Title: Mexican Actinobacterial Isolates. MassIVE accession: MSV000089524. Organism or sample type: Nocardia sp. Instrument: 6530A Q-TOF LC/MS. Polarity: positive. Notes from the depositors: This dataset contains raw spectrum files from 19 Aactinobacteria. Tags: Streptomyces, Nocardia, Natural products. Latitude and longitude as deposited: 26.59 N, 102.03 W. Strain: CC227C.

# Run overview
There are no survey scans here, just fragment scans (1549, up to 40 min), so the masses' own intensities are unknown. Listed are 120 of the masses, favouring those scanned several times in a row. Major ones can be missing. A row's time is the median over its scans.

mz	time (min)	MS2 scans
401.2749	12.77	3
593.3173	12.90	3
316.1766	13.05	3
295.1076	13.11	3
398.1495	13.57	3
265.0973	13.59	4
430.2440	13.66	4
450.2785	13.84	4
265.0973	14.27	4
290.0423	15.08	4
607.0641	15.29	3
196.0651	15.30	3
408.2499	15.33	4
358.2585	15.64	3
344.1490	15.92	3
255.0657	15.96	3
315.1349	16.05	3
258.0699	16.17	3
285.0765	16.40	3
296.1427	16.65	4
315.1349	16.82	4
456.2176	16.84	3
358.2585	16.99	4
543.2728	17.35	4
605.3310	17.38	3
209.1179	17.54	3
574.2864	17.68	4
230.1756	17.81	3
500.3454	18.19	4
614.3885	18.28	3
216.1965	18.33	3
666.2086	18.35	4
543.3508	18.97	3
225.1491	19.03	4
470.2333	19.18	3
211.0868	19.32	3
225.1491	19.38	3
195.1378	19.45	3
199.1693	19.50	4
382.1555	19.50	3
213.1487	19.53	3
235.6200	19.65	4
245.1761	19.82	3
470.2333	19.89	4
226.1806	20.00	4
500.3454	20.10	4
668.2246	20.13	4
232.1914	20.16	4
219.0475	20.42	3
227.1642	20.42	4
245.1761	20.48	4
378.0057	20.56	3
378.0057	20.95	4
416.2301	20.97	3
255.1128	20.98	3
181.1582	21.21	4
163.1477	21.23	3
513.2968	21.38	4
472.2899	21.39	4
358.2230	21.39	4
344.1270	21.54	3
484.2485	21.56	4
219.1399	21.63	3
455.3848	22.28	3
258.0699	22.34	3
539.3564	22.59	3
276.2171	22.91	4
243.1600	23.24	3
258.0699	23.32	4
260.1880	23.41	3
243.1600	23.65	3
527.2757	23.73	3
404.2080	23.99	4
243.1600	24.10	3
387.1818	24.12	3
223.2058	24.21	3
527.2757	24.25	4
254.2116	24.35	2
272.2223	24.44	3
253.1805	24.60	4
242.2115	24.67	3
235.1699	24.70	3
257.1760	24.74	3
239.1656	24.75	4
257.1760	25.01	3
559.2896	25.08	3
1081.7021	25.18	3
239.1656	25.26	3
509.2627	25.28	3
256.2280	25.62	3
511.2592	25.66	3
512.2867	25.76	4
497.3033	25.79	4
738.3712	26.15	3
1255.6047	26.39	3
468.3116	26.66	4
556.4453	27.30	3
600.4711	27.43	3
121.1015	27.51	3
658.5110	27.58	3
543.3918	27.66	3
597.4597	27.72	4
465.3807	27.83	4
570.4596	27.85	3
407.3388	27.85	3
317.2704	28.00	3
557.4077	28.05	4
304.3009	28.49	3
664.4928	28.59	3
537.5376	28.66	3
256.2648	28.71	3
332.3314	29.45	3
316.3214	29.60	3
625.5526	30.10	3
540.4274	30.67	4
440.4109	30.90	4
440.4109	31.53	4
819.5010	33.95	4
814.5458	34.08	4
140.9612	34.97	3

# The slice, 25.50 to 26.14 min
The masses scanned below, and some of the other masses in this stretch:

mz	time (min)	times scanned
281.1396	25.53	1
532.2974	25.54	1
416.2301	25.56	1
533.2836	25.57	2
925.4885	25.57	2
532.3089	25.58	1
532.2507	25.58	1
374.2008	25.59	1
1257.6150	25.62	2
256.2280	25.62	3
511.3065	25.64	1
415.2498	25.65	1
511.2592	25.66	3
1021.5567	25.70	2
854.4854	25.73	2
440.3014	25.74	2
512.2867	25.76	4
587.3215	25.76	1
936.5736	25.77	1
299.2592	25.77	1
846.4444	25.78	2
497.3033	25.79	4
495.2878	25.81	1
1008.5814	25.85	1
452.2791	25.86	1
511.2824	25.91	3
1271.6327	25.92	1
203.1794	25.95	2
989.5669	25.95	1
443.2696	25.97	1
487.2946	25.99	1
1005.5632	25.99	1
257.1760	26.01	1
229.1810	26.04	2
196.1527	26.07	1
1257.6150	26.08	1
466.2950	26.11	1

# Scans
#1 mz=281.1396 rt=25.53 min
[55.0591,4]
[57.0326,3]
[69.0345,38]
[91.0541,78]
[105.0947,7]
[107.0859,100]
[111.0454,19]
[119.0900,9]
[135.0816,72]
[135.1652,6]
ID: Composition C15H21O5+; not identified further. Estimated probability 1.00.
Structure candidates for C15H22O6 [M+H-H2O]+, most likely first:
  Cc1ccc(C2OC(CO)C(O)C(C(O)CO)O2)cc1C 18%
  Cc1ccc(C2OCC(O)C(C(O)C(O)CO)O2)cc1C 8%
  something else 74%
Fragment ions:
  69.0345 C4H5O+
  91.0541 C7H7+
  107.0859 C8H11+
  111.0454 C6H7O2+
  135.0816 C9H11O+

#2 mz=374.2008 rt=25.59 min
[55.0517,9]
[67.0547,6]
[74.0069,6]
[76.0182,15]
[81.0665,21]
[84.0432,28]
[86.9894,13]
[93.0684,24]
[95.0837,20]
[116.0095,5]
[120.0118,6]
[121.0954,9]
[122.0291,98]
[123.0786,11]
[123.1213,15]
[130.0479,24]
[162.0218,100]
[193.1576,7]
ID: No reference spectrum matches. No confident formula. Low-mass fragments fit 121.0954 C4H13N2O2+, 67.0547 C5H7+.

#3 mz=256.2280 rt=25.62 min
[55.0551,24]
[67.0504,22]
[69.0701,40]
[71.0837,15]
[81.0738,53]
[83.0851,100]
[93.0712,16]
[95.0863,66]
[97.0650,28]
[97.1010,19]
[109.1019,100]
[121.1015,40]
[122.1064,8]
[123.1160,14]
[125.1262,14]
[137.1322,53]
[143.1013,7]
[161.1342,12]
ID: Composition C15H30NO2+; not identified further. Estimated probability 1.00.
Fragment ions:
  55.0551 C4H7+
  69.0701 C5H9+
  71.0837 C5H11+
  83.0851 C6H11+
  93.0712 C7H9+
  95.0863 C7H11+
  97.0650 C6H9O+
  97.1010 C7H13+
  109.1019 C8H13+
  121.1015 C9H13+
  123.1160 C9H15+
  137.1322 C10H17+

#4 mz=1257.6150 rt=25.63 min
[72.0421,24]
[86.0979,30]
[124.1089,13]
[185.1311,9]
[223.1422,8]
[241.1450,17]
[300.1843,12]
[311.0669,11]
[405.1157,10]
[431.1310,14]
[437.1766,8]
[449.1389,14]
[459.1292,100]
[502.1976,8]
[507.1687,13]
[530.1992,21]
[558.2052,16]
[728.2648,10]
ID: Best ion formula, uncertain: C61H85N12O17+. Estimated probability 0.63.
Structure candidates for C61H84N12O17 [M+H]+, most likely first:
  Cc1c2oc3c(C)ccc(C(=O)NC4C(=O)NC(C(C)C)C(=O)N5C(C)CC(O)C5C(=O)N(C)CC(=O)N(C)C(C(C)C)C(=O)OC4C)c3nc-2c(C(=O)NC2C(=O)NC(C(C)C)C(=O)N3CCCC3C(=O)N(C)CC(=O)N(C)C(C)C(=O)OC2C)c(N)c1=O 20%
  Cc1c2oc3c(C)ccc(C(=O)NC4C(=O)NC(C(C)O)C(=O)N5CCCC5C(=O)N(C)CC(=O)N(C)C(C(C)C)C(=O)OC4C)c3nc-2c(C(=O)NC2C(=O)NC(C(C)C)C(=O)N3CCCC3C(=O)N(C)CC(=O)N(C)C(C(C)C)C(=O)OC2C)c(N)c1=O 19%
  something else 61%
Fragment ions:
  86.0979 C5H12N+
  185.1311 C14H17+

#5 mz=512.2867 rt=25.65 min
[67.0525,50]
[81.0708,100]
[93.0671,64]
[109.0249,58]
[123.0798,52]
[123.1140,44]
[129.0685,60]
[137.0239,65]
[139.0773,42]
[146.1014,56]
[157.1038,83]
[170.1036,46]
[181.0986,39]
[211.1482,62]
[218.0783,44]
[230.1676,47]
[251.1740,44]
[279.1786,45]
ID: Best ion formula, uncertain: C26H42NO9+. Estimated probability 0.58.
Fragment ions:
  67.0525 C5H7+
  81.0708 C6H9+
  123.0798 C8H11O+
  129.0685 C10H9+
  137.0239 C7H5O3+
  211.1482 C16H19+
  279.1786 C13H27O6+

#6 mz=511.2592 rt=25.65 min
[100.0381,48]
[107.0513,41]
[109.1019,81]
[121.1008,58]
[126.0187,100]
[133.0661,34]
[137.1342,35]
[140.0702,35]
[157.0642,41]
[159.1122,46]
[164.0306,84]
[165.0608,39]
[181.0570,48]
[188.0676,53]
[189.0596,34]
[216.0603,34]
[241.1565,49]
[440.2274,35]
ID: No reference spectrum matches. No confident formula. Low-mass fragments fit 109.1019 C8H13+.

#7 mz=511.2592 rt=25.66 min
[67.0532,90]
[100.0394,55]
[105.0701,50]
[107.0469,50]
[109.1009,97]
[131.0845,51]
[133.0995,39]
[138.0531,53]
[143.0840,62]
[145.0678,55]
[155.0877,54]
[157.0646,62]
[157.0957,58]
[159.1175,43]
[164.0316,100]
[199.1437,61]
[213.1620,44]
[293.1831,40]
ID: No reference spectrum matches. No confident formula.

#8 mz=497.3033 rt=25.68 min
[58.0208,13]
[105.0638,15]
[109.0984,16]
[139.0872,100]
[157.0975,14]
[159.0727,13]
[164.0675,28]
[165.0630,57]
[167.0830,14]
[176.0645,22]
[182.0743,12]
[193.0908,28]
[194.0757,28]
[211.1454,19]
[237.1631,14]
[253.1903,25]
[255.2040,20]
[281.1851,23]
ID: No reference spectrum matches. No confident formula. Low-mass fragments fit 105.0638 C3H9N2O2+.

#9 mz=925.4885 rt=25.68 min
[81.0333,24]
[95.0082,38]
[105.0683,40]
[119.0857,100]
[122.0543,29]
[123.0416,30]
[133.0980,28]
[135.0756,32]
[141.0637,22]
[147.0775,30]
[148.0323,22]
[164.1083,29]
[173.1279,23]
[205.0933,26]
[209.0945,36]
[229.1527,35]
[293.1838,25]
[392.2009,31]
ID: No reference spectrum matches. No confident formula.

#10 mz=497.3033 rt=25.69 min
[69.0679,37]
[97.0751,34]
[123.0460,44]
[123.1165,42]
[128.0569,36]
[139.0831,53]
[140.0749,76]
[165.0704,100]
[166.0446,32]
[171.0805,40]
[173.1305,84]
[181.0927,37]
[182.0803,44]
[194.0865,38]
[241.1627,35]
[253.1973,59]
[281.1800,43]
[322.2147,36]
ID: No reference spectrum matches. No confident formula. Low-mass fragments fit 69.0679 C5H9+.

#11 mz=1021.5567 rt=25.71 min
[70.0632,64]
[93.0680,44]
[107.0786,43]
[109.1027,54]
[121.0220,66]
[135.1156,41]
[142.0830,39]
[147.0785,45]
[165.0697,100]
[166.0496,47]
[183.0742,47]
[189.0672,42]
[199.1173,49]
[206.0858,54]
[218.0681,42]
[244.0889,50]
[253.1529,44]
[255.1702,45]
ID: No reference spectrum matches. No confident formula. Low-mass fragments fit 109.1027 C8H13+, 70.0632 C4H8N+. Possible markers: 70.0632 (proline immonium).

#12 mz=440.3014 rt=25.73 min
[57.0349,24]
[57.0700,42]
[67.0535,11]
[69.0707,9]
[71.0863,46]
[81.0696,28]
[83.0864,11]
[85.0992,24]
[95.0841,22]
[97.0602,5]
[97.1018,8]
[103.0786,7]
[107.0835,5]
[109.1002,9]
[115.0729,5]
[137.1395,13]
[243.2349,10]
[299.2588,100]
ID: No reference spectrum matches. Tentative formulas, best first: C24H42NO6+, score 0.60. Under C24H42NO6+: peaks explained: 299.2588 C18H35O3+, 109.1002 C8H13+, 107.0835 C8H11+, 97.1018 C7H13+, 95.0841 C7H11+, 85.0992 C6H13+, 83.0864 C6H11+, 81.0696 C6H9+, 71.0863 C5H11+, 69.0707 C5H9+, 67.0535 C5H7+, 57.0700 C4H9+, 57.0349 C3H5O+.

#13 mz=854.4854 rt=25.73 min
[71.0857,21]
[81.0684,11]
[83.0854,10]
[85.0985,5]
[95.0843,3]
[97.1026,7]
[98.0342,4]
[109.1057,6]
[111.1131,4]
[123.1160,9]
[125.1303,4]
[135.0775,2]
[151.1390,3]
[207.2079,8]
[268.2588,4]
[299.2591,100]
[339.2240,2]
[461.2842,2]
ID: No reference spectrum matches. No confident formula. Low-mass fragments fit 97.1026 C7H13+, 83.0854 C6H11+, 71.0857 C5H11+.

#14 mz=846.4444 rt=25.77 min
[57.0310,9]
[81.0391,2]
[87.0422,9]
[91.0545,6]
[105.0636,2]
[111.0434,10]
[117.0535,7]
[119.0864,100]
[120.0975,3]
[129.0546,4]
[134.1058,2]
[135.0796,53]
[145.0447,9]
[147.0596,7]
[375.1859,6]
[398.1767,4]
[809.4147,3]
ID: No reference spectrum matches. No confident formula. Low-mass fragments fit 117.0535 C5H9O3+, 87.0422 C4H7O2+.

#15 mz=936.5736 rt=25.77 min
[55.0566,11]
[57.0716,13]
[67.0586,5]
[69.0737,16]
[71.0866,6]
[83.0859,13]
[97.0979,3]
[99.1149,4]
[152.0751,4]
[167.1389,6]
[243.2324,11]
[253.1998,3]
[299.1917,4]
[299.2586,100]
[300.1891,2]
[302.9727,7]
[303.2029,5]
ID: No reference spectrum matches. No confident formula. Low-mass fragments fit 83.0859 C6H11+, 71.0866 C5H11+, 57.0716 C4H9+.

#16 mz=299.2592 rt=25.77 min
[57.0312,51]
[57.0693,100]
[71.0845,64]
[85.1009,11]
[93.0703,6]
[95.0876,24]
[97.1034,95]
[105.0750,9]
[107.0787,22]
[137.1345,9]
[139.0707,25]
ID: Composition C18H35O3+; not identified further. Much of the strong signal is not assigned to this ion.

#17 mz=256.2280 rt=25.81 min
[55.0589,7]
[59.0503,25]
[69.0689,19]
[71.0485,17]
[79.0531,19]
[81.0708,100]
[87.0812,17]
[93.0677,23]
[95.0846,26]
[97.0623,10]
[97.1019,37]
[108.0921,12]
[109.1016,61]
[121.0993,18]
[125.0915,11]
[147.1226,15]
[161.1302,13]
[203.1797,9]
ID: Composition C15H30NO2+; not identified further. Estimated probability 0.96.
Fragment ions:
  59.0503 C3H7O+
  69.0689 C5H9+
  71.0485 C4H7O+
  79.0531 C6H7+
  81.0708 C6H9+
  87.0812 C5H11O+
  95.0846 C7H11+
  97.1019 C7H13+
  109.1016 C8H13+
  121.0993 C9H13+
  161.1302 C12H17+
  203.1797 C15H23+ (loss of 2 H2O + NH3)

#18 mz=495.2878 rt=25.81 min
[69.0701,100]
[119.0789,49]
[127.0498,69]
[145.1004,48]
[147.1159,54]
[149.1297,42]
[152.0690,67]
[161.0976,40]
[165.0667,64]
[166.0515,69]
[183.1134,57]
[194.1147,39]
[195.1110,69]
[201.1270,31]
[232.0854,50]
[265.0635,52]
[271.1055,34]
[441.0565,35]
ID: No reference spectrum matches. Tentative formulas, best first: C26H43N2O5S+, score 0.15. Low-mass fragments fit 69.0701 C5H9+.

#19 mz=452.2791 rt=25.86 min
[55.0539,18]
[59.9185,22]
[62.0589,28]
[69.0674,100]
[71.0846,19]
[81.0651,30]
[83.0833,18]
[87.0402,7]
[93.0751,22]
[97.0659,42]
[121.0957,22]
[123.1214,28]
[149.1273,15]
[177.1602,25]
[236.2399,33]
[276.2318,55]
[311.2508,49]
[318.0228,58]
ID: Best ion formula, uncertain: C21H43NO7P+. This scan alone may not settle the call. Much of the strong signal is not assigned to this ion.

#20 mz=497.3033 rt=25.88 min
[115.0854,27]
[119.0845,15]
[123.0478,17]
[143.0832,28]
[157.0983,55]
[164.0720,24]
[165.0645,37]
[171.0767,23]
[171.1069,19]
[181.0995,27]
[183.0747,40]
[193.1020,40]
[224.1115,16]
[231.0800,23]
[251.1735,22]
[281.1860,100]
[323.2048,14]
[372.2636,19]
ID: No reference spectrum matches. No confident formula. Low-mass fragments fit 115.0854 C5H11N2O+.

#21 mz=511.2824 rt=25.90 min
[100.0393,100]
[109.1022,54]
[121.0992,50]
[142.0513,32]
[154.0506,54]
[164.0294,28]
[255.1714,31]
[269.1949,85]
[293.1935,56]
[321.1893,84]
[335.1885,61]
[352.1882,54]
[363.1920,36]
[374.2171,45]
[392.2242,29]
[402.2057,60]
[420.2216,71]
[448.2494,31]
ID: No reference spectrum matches. No confident formula. Precursor loses C3H9NO2 to 420.2216. Low-mass fragments fit 109.1022 C8H13+.

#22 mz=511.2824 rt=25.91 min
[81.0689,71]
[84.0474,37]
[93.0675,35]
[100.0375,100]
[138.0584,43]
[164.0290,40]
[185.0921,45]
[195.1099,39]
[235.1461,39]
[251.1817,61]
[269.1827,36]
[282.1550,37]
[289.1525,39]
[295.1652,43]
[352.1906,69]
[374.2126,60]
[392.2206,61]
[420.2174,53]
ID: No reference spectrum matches. No confident formula. Precursor loses C3H9NO2 to 420.2174.

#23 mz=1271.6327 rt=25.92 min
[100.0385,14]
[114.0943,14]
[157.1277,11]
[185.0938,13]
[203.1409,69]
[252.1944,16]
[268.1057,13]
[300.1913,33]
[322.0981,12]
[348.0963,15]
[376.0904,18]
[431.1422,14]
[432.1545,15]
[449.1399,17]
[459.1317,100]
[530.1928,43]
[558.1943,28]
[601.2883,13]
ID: [M+H]+ of C62H86N12O17; a weak lead is Actinomycin X0(beta), Cc1c2oc3c(C)ccc(C(=O)NC4C(=O)NC(C(C)C)C(=O)N5CCCC5C(=O)N(C)CC(=O)N(C)C(C(C)C)C(=O)OC4C)c3nc-2c(C(=O)NC2C(=O)NC(C(C)C)C(=O)N3CC(O)CC3C(=O)N(C)CC(=O)N(C)C(C(C)C)C(=O)OC2C)c(N)c1=O or something close to it. Estimated probability 0.64.
Structure candidates for C62H86N12O17 [M+H]+, most likely first:
  Actinomycin X0(beta), Cc1c2oc3c(C)ccc(C(=O)NC4C(=O)NC(C(C)C)C(=O)N5CCCC5C(=O)N(C)CC(=O)N(C)C(C(C)C)C(=O)OC4C)c3nc-2c(C(=O)NC2C(=O)NC(C(C)C)C(=O)N3CC(O)CC3C(=O)N(C)CC(=O)N(C)C(C(C)C)C(=O)OC2C)c(N)c1=O 21%
  Cc1c2oc3c(C)c(O)c(N)c(C(=O)NC4C(=O)NC(C(C)C)C(=O)N5CCCC5C(=O)N(C)CC(=O)N(C)C(C(C)C)C(=O)OC4C)c3nc-2c(C(=O)NC2C(=O)NC(C(C)C)C(=O)N3CCCC3C(=O)N(C)CC(=O)N(C)C(C(C)C)C(=O)OC2C)cc1=O 12%
  Cc1c2oc3c(C)ccc(C(=O)NC4C(=O)NC(C(C)C)C(=O)N5CC(O)CC5C(=O)N(C)CC(=O)N(C)C(C(C)C)C(=O)OC4C)c3nc-2c(C(=O)NC2C(=O)NC(C(C)C)C(=O)N3CCCC3C(=O)N(C)CC(=O)N(C)C(C(C)C)C(=O)OC2C)c(N)c1=O 7%
  something else 60%
Fragment ions:
  100.0385 C4H6NO2+

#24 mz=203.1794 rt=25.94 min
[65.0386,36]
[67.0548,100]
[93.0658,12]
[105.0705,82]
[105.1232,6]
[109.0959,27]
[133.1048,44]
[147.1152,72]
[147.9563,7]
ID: Composition C15H23+; not identified further. Estimated probability 0.99.
Fragment ions:
  65.0386 C5H5+
  67.0548 C5H7+
  105.0705 C8H9+ (loss of C7H14)
  147.1152 C11H15+ (loss of C4H8)

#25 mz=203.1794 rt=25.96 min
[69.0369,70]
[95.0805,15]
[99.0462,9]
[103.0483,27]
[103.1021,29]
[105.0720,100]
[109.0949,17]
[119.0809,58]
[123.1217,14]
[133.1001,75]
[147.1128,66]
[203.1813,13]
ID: Best ion formula, uncertain: C15H23+. Much of the strong signal is not assigned to this ion.

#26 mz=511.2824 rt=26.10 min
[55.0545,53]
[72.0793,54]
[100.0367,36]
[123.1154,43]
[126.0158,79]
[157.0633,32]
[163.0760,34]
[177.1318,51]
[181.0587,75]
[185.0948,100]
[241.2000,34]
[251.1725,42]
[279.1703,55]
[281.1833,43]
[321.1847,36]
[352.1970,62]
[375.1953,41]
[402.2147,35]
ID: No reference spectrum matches. No confident formula. Low-mass fragments fit 72.0793 C4H10N+, 55.0545 C4H7+.

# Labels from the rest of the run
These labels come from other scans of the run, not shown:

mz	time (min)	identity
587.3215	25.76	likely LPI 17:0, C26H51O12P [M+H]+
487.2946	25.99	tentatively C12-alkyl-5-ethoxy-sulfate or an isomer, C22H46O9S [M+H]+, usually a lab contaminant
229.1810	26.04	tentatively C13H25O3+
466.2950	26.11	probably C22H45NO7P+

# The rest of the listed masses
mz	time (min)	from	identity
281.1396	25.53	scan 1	C15H21O5+
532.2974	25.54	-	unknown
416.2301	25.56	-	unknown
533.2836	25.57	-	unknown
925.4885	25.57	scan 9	unknown
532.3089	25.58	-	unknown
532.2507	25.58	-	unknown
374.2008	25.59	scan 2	unknown
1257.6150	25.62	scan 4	tentatively C61H85N12O17+
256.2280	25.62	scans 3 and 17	C15H30NO2+
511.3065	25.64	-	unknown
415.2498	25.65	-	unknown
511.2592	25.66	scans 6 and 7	unknown
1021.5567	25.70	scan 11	unknown
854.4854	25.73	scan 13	unknown
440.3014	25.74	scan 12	unknown
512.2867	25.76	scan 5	tentatively C26H42NO9+
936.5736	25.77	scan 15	unknown
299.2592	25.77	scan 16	probably C18H35O3+ (the spectrum may be mixed)
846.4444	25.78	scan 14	unknown
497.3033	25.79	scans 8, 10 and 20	unknown
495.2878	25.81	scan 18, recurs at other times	unknown (perhaps background, or a peak's tail)
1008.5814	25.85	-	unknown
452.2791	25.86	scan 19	tentatively C21H43NO7P+ (the spectrum may be mixed)
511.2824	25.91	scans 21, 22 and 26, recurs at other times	unknown (perhaps background, or a peak's tail)
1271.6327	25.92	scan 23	tentatively Actinomycin X0(beta) or an isomer, C62H86N12O17 [M+H]+
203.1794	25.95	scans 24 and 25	C15H23+
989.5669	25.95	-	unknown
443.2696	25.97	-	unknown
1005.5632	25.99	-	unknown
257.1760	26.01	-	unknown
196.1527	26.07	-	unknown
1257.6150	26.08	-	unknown